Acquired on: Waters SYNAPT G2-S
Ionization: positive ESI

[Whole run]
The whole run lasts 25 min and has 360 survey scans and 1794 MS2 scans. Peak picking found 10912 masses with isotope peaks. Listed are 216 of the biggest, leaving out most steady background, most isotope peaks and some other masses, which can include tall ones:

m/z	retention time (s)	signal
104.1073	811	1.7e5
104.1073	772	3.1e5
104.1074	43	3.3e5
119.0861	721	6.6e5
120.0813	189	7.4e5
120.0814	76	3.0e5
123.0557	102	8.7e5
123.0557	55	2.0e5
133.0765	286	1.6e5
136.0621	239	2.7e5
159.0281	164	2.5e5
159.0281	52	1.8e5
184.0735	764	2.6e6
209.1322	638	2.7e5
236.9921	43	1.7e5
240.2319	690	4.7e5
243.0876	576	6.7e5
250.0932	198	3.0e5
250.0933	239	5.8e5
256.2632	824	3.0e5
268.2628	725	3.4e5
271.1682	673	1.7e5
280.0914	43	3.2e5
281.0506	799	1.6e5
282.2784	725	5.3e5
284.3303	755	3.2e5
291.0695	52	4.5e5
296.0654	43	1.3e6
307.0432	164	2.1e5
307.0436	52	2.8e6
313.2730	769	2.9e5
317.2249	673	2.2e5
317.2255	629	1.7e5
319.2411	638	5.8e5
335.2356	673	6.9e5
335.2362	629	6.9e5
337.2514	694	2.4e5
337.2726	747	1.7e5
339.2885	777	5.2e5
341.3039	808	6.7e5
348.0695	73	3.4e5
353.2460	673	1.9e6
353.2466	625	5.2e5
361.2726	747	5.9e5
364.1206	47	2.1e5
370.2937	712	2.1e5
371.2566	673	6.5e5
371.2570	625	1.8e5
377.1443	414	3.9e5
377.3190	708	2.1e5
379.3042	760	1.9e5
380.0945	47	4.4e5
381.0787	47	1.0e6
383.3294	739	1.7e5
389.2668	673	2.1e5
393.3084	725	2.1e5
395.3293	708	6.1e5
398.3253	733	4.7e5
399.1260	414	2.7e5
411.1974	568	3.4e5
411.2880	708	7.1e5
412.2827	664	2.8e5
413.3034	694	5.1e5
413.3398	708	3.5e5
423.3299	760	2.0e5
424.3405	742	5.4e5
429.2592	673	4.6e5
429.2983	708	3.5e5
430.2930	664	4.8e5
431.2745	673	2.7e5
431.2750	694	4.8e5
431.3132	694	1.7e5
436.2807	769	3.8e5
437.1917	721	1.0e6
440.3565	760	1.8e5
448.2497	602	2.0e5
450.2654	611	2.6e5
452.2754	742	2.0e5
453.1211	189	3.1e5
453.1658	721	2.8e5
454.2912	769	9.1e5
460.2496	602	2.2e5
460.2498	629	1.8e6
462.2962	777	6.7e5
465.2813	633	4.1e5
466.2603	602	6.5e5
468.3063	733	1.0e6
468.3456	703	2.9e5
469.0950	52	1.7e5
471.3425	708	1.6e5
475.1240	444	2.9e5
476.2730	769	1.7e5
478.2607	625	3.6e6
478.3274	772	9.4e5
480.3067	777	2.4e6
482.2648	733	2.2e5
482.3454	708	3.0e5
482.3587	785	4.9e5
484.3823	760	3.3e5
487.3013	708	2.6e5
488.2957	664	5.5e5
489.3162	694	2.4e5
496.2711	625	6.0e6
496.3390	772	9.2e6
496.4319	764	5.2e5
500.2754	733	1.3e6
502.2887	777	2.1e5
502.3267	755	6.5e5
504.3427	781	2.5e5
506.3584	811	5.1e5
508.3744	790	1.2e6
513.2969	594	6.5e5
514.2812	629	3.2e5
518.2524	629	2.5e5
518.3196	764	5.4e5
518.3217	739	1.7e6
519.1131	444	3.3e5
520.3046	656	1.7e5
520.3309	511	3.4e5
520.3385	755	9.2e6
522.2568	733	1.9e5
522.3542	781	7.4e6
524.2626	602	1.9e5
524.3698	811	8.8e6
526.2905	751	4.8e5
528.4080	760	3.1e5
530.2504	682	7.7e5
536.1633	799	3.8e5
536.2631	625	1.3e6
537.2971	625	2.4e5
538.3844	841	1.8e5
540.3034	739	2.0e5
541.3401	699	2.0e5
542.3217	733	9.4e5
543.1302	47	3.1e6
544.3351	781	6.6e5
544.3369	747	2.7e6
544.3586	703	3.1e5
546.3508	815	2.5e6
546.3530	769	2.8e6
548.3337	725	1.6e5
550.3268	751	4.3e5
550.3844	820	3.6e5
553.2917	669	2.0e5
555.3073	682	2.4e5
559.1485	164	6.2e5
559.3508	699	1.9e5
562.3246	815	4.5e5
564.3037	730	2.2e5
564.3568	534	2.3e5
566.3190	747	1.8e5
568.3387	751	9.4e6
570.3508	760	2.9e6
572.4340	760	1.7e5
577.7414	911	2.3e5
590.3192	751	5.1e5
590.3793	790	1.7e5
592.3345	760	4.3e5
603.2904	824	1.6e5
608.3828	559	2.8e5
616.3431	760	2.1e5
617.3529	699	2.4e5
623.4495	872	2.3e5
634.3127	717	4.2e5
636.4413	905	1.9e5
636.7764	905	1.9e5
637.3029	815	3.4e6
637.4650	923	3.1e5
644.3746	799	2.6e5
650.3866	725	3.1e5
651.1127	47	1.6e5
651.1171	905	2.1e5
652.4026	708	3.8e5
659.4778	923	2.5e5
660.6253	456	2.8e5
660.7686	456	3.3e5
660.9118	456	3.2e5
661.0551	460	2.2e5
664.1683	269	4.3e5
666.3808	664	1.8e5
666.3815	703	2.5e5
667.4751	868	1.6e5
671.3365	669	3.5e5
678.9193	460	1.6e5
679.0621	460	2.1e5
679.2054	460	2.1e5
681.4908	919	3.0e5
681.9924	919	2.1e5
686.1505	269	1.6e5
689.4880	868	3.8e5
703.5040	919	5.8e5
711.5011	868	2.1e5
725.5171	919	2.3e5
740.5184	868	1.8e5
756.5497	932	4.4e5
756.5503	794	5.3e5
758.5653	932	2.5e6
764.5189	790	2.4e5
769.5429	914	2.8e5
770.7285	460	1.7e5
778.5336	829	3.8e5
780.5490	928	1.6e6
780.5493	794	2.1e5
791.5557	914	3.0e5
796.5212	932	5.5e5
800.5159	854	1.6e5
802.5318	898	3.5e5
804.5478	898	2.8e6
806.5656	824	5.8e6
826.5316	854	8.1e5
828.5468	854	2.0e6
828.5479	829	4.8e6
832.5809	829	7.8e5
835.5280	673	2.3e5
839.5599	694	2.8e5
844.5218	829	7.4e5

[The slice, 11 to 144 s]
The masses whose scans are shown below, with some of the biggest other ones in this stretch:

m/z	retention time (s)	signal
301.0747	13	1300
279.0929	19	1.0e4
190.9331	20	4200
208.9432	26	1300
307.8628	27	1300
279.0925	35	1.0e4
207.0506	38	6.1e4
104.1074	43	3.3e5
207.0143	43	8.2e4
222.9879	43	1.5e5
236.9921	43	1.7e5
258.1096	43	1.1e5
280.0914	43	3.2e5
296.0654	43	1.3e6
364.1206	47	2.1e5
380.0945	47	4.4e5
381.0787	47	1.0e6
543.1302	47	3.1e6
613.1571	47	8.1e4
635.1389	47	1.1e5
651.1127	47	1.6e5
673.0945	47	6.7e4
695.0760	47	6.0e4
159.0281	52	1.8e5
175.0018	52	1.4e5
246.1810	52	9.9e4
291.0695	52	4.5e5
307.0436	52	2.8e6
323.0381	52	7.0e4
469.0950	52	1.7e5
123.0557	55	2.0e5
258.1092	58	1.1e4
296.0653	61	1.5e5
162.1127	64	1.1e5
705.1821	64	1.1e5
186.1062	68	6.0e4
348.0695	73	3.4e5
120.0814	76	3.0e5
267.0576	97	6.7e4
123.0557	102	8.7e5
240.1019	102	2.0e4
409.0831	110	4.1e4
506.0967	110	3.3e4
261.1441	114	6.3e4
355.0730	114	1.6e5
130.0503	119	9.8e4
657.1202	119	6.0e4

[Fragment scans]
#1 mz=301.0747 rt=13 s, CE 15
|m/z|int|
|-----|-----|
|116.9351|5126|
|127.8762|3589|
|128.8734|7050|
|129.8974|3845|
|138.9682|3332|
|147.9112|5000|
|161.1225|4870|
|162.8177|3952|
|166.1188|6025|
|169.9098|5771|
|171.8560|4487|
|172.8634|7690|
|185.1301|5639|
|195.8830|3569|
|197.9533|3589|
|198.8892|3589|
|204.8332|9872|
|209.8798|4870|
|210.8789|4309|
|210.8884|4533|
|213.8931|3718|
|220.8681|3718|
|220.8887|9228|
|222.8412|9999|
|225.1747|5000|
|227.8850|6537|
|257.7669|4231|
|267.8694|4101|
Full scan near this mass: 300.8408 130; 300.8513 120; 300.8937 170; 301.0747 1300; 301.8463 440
Tentative composition C18H15NaOP+. Another ion of the same compound would help confirm this. Some main peaks are unassigned, so the spectrum may be mixed. The spectrum may be mixed.

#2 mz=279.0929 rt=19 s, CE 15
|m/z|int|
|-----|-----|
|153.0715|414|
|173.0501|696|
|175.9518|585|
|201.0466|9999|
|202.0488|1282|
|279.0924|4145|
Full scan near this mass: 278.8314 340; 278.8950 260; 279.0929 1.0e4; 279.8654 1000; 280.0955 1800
Tentatively Triphenylphosphine oxide, O=P(c1ccccc1)(c1ccccc1)c1ccccc1 (C18H15OP, [M+H]+). This scan alone may not settle the call. (p = 0.52).
Possible structures for C18H15OP [M+H]+ (probability): Triphenylphosphine oxide, O=P(c1ccccc1)(c1ccccc1)c1ccccc1: 0.52 | something else: 0.48
Assigned peaks: 279.0924 = precursor | 201.0466 = C12H10OP+

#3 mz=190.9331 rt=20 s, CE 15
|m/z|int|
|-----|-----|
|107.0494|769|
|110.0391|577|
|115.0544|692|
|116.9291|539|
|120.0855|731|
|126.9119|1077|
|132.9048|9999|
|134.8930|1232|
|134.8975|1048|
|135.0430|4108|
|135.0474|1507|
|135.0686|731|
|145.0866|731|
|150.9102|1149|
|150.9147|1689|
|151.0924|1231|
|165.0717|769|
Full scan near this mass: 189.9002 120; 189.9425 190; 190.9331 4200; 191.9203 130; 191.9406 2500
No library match. No formula scored well.

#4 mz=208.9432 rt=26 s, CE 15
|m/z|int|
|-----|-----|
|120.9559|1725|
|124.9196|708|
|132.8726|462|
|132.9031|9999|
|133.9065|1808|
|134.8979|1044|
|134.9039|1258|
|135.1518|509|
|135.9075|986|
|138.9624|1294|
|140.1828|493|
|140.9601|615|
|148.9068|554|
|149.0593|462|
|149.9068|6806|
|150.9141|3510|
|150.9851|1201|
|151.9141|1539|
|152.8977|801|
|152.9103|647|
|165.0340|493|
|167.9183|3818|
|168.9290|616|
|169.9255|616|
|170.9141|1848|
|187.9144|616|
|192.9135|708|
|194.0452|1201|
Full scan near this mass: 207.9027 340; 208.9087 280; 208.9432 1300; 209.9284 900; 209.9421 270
Likely inorganic or metal-containing ion. (p = 0.80) The spectrum may be mixed.

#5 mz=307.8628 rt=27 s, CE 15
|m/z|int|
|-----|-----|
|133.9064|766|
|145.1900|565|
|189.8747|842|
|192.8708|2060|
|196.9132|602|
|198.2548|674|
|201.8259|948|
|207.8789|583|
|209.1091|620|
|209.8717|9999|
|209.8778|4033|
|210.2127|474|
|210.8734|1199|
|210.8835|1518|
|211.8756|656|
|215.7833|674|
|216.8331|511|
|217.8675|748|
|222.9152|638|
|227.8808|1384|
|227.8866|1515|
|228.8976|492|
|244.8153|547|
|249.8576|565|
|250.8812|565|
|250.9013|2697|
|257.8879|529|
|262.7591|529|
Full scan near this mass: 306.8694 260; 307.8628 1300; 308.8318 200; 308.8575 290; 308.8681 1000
Likely inorganic or metal-containing ion. This scan alone may not settle the call. (p = 0.77)

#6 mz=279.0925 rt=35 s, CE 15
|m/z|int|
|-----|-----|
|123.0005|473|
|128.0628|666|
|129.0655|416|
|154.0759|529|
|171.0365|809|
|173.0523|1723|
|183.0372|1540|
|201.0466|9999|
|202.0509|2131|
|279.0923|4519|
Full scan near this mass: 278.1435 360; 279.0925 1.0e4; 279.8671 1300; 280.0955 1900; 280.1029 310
Tentatively Triphenylphosphine oxide, O=P(c1ccccc1)(c1ccccc1)c1ccccc1 (C18H15OP, [M+H]+). This scan alone may not settle the call. (p = 0.69).
Possible structures for C18H15OP [M+H]+ (probability): Triphenylphosphine oxide, O=P(c1ccccc1)(c1ccccc1)c1ccccc1: 0.69 | something else: 0.31
Assigned peaks: 279.0923 = precursor | 201.0466 = C12H10OP+ | 123.0005 = C6H4OP+

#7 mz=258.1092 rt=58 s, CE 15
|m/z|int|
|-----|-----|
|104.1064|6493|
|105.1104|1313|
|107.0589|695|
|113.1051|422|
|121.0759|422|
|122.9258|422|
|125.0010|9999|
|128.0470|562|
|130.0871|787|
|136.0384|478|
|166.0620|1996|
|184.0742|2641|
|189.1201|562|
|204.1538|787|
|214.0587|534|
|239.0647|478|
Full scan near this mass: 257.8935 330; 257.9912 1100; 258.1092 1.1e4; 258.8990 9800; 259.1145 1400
Tentative composition C8H21NO6P+. This scan alone may not settle the call. (p = 0.69).
Assigned peaks: 184.0742 = C5H15NO4P+ | 130.0871 = C6H12NO2+ | 128.0470 = C2H11NO3P+ | 125.0010 = C2H6O4P+ | 104.1064 = C5H14NO+

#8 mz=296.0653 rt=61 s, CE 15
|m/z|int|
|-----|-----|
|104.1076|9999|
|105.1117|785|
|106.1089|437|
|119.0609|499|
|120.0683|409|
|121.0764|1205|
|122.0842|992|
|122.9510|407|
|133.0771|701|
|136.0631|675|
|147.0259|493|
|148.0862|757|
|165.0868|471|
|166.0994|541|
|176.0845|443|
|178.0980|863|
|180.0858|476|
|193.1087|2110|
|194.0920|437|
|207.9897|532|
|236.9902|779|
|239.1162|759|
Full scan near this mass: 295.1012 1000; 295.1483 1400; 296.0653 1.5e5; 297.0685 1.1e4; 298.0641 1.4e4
Tentative composition C8H20KNO6P+. Another ion of the same compound would help confirm this. (p = 0.51).
Assigned peaks: 104.1076 = C5H14NO+

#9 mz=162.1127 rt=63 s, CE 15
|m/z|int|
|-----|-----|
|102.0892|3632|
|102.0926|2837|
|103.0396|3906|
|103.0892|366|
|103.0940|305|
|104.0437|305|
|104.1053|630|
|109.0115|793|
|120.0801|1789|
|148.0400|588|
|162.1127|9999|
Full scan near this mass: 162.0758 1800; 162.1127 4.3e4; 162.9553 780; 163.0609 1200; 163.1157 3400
Ion formula C7H16NO3+; adduct and structure open. This scan alone may not settle the call.

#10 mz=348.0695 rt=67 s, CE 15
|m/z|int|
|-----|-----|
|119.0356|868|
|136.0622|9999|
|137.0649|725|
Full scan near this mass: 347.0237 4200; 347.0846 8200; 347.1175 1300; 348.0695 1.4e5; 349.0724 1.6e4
[M+H]+ of C10H14N5O7P; probably adenosine 5'-monophosphate, Nc1ncnc2c1ncn2C1OC(COP(=O)(O)O)C(O)C1O or a near isomer. (p = 0.84).
Possible structures for C10H14N5O7P [M+H]+ (probability): adenosine 5'-monophosphate, Nc1ncnc2c1ncn2C1OC(COP(=O)(O)O)C(O)C1O: 0.29 | 3'-AMP, Nc1ncnc2c1ncn2C1OC(CO)C(OP(=O)(O)O)C1O: 0.05 | 2'-Adenylic acid, Nc1ncnc2c1ncn2C1OC(CO)C(O)C1OP(=O)(O)O: 0.04 | something else: 0.62
Assigned peaks: 136.0622 = C5H6N5+ | 119.0356 = C5H3N4+

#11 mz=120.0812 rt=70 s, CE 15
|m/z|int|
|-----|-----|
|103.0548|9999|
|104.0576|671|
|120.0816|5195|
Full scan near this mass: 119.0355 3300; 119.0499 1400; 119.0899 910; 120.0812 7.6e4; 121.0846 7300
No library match. No formula scored well. Mass differences fit NH3 to 103.0548. Low-mass fragments fit 103.0548 C8H7+.

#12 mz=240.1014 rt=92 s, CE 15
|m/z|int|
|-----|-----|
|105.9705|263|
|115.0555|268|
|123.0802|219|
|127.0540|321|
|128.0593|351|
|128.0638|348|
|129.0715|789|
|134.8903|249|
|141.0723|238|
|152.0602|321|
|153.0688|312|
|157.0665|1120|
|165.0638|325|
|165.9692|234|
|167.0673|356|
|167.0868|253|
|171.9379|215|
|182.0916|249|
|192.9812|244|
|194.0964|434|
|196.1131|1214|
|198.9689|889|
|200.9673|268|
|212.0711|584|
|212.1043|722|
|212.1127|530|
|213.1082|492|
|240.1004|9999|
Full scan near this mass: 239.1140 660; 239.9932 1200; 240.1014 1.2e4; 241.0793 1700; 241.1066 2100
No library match. No formula scored well. Mass differences fit C2H4 to 212.0711, CO2 to 196.1131, CH2O2 to 194.0964. Low-mass fragments fit 167.0868 C13H11+, 127.0540 C10H7+.

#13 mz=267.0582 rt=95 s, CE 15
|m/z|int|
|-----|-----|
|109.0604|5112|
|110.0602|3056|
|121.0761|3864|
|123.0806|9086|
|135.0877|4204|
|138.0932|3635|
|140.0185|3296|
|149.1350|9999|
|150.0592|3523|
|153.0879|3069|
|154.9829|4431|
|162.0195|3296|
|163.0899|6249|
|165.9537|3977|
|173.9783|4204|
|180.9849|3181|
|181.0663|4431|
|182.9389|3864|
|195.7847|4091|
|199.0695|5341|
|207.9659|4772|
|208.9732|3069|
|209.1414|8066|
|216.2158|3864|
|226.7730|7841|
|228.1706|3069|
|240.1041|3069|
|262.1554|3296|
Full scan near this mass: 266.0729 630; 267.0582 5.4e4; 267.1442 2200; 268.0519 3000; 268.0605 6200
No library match. No formula scored well.

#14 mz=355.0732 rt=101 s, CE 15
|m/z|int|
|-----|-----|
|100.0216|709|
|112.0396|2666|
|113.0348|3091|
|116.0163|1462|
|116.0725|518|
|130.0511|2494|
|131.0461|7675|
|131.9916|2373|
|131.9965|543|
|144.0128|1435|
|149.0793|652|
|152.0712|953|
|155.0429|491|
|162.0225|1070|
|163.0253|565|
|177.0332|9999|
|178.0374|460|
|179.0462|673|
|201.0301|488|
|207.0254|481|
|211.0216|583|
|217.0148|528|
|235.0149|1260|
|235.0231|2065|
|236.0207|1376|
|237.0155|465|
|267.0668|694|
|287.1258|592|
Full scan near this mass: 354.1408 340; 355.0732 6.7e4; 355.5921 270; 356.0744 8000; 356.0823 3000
Tentatively Cys-Gly disulfide, NC(CSSCC(N)C(=O)NCC(=O)O)C(=O)NCC(=O)O or a related isomer (C10H18N4O6S2, [M+H]+). (p = 0.52).
Possible structures for C10H18N4O6S2 [M+H]+ (probability): Cys-Gly disulfide, NC(CSSCC(N)C(=O)NCC(=O)O)C(=O)NCC(=O)O: 0.36 | something else: 0.64
Assigned peaks: 236.0207 = C5H8N4O5S+• | 211.0216 = C5H11N2O3S2+ | 207.0254 = C6H11N2O2S2+ | 179.0462 = C8H7N2O3+ | 177.0332 = C5H9N2O3S+ | 162.0225 = C5H8NO3S+ | 152.0712 = C8H10NO2+ | 131.0461 = C4H7N2O3+ | 130.0511 = C5H8NO3+ | 116.0163 = C4H6NOS+ | 113.0348 = C4H5N2O2+ | 112.0396 = C5H6NO2+ | 100.0216 = C4H6NS+

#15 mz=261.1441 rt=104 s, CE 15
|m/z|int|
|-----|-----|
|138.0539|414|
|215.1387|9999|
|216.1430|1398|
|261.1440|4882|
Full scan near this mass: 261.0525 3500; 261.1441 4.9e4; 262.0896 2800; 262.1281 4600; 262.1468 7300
C11H21N2O5+; most likely C11H20N2O5 as [M+H]+. No structure assigned. This scan alone may not settle the call. (p = 0.88).
Possible structures for C11H20N2O5 [M+H]+ (probability): CC(=O)NCCCCNC(CCC(=O)O)C(=O)O: 0.13 | something else: 0.87
Assigned peaks: 261.1440 = precursor | 215.1387 = C10H19N2O3+

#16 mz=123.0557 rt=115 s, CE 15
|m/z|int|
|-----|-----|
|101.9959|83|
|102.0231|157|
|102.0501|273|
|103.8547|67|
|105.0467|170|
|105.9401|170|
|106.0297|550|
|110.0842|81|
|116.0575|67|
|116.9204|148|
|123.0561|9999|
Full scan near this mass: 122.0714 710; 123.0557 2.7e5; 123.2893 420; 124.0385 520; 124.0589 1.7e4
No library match. No formula scored well. Mass differences fit NH3 to 106.0297, H2O to 105.0467.

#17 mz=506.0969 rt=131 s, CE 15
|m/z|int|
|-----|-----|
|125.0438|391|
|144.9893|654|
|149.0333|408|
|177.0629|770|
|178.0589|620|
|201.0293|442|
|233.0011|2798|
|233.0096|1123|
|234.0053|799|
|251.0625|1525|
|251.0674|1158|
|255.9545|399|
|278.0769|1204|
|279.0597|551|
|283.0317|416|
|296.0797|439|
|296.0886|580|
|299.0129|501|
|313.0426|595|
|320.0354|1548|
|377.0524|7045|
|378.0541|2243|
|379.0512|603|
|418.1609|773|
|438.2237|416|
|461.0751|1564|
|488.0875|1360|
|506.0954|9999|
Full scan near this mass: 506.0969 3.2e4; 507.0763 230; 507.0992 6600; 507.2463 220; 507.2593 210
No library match. Tentative formulas, best first: C23H21N3NaO7S+, score 0.28.

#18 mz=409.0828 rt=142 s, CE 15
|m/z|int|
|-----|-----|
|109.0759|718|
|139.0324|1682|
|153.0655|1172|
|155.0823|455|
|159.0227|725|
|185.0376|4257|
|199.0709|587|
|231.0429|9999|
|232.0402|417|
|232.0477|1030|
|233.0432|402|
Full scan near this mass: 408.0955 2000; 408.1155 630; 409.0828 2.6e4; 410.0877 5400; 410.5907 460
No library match. Tentative formulas, best first: C21H17N2O5S+, score 0.18. Low-mass fragments fit 109.0759 C6H9N2+.

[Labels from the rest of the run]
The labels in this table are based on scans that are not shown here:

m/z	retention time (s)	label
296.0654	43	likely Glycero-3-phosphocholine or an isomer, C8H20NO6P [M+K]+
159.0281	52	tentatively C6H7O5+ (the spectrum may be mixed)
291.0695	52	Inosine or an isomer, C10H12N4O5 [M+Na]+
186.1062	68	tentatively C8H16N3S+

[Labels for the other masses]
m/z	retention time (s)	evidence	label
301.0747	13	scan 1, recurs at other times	tentatively C18H15NaOP+ (the spectrum may be mixed) (perhaps background, or a peak's tail)
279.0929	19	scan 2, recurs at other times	tentatively Triphenylphosphine oxide, C18H15OP [M+H]+, usually a lab contaminant (perhaps background, or a peak's tail)
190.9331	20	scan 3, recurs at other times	unassigned (perhaps background, or a peak's tail)
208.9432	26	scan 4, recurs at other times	probably an inorganic or metal-containing ion (perhaps background, or a peak's tail)
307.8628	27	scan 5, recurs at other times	probably an inorganic or metal-containing ion (perhaps background, or a peak's tail)
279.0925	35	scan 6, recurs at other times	tentatively Triphenylphosphine oxide, C18H15OP [M+H]+, usually a lab contaminant (perhaps background, or a peak's tail)
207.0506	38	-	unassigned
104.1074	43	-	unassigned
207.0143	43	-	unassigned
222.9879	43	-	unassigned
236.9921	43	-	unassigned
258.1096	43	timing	probably [M+H]+ of the molecule that gives 296.0654 (likely Glycero-3-phosphocholine or an isomer)
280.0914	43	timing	probably [M+Na]+ of the molecule that gives 296.0654 (likely Glycero-3-phosphocholine or an isomer)
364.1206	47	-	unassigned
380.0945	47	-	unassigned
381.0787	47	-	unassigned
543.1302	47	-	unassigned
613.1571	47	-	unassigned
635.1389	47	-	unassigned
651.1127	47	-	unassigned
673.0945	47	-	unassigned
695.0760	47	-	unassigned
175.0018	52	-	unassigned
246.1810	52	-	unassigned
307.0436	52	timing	probably [M+K]+ of the molecule that gives 291.0695 (Inosine or an isomer)
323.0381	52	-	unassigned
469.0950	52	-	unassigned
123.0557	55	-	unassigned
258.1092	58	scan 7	tentatively C8H21NO6P+
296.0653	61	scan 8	tentatively C8H20KNO6P+
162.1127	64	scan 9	probably C7H16NO3+
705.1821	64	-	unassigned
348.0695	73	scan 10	likely adenosine 5'-monophosphate or an isomer, C10H14N5O7P [M+H]+
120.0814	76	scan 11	unassigned
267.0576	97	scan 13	unassigned
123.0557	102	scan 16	unassigned
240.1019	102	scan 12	unassigned
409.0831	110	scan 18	unassigned
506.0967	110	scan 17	unassigned
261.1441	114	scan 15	probably C11H20N2O5 [M+H]+
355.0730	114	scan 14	tentatively Cys-Gly disulfide or an isomer, C10H18N4O6S2 [M+H]+
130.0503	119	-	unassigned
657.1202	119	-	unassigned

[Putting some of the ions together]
- At 43 s, 3 masses probably come from one molecule, likely Glycero-3-phosphocholine or an isomer (C8H20NO6P): 296.0654 [M+K]+, 258.1096 [M+H]+ and 280.0914 [M+Na]+.
- At 52 s, 2 masses probably come from one molecule, Inosine or an isomer (C10H12N4O5): 291.0695 [M+Na]+ and 307.0436 [M+K]+.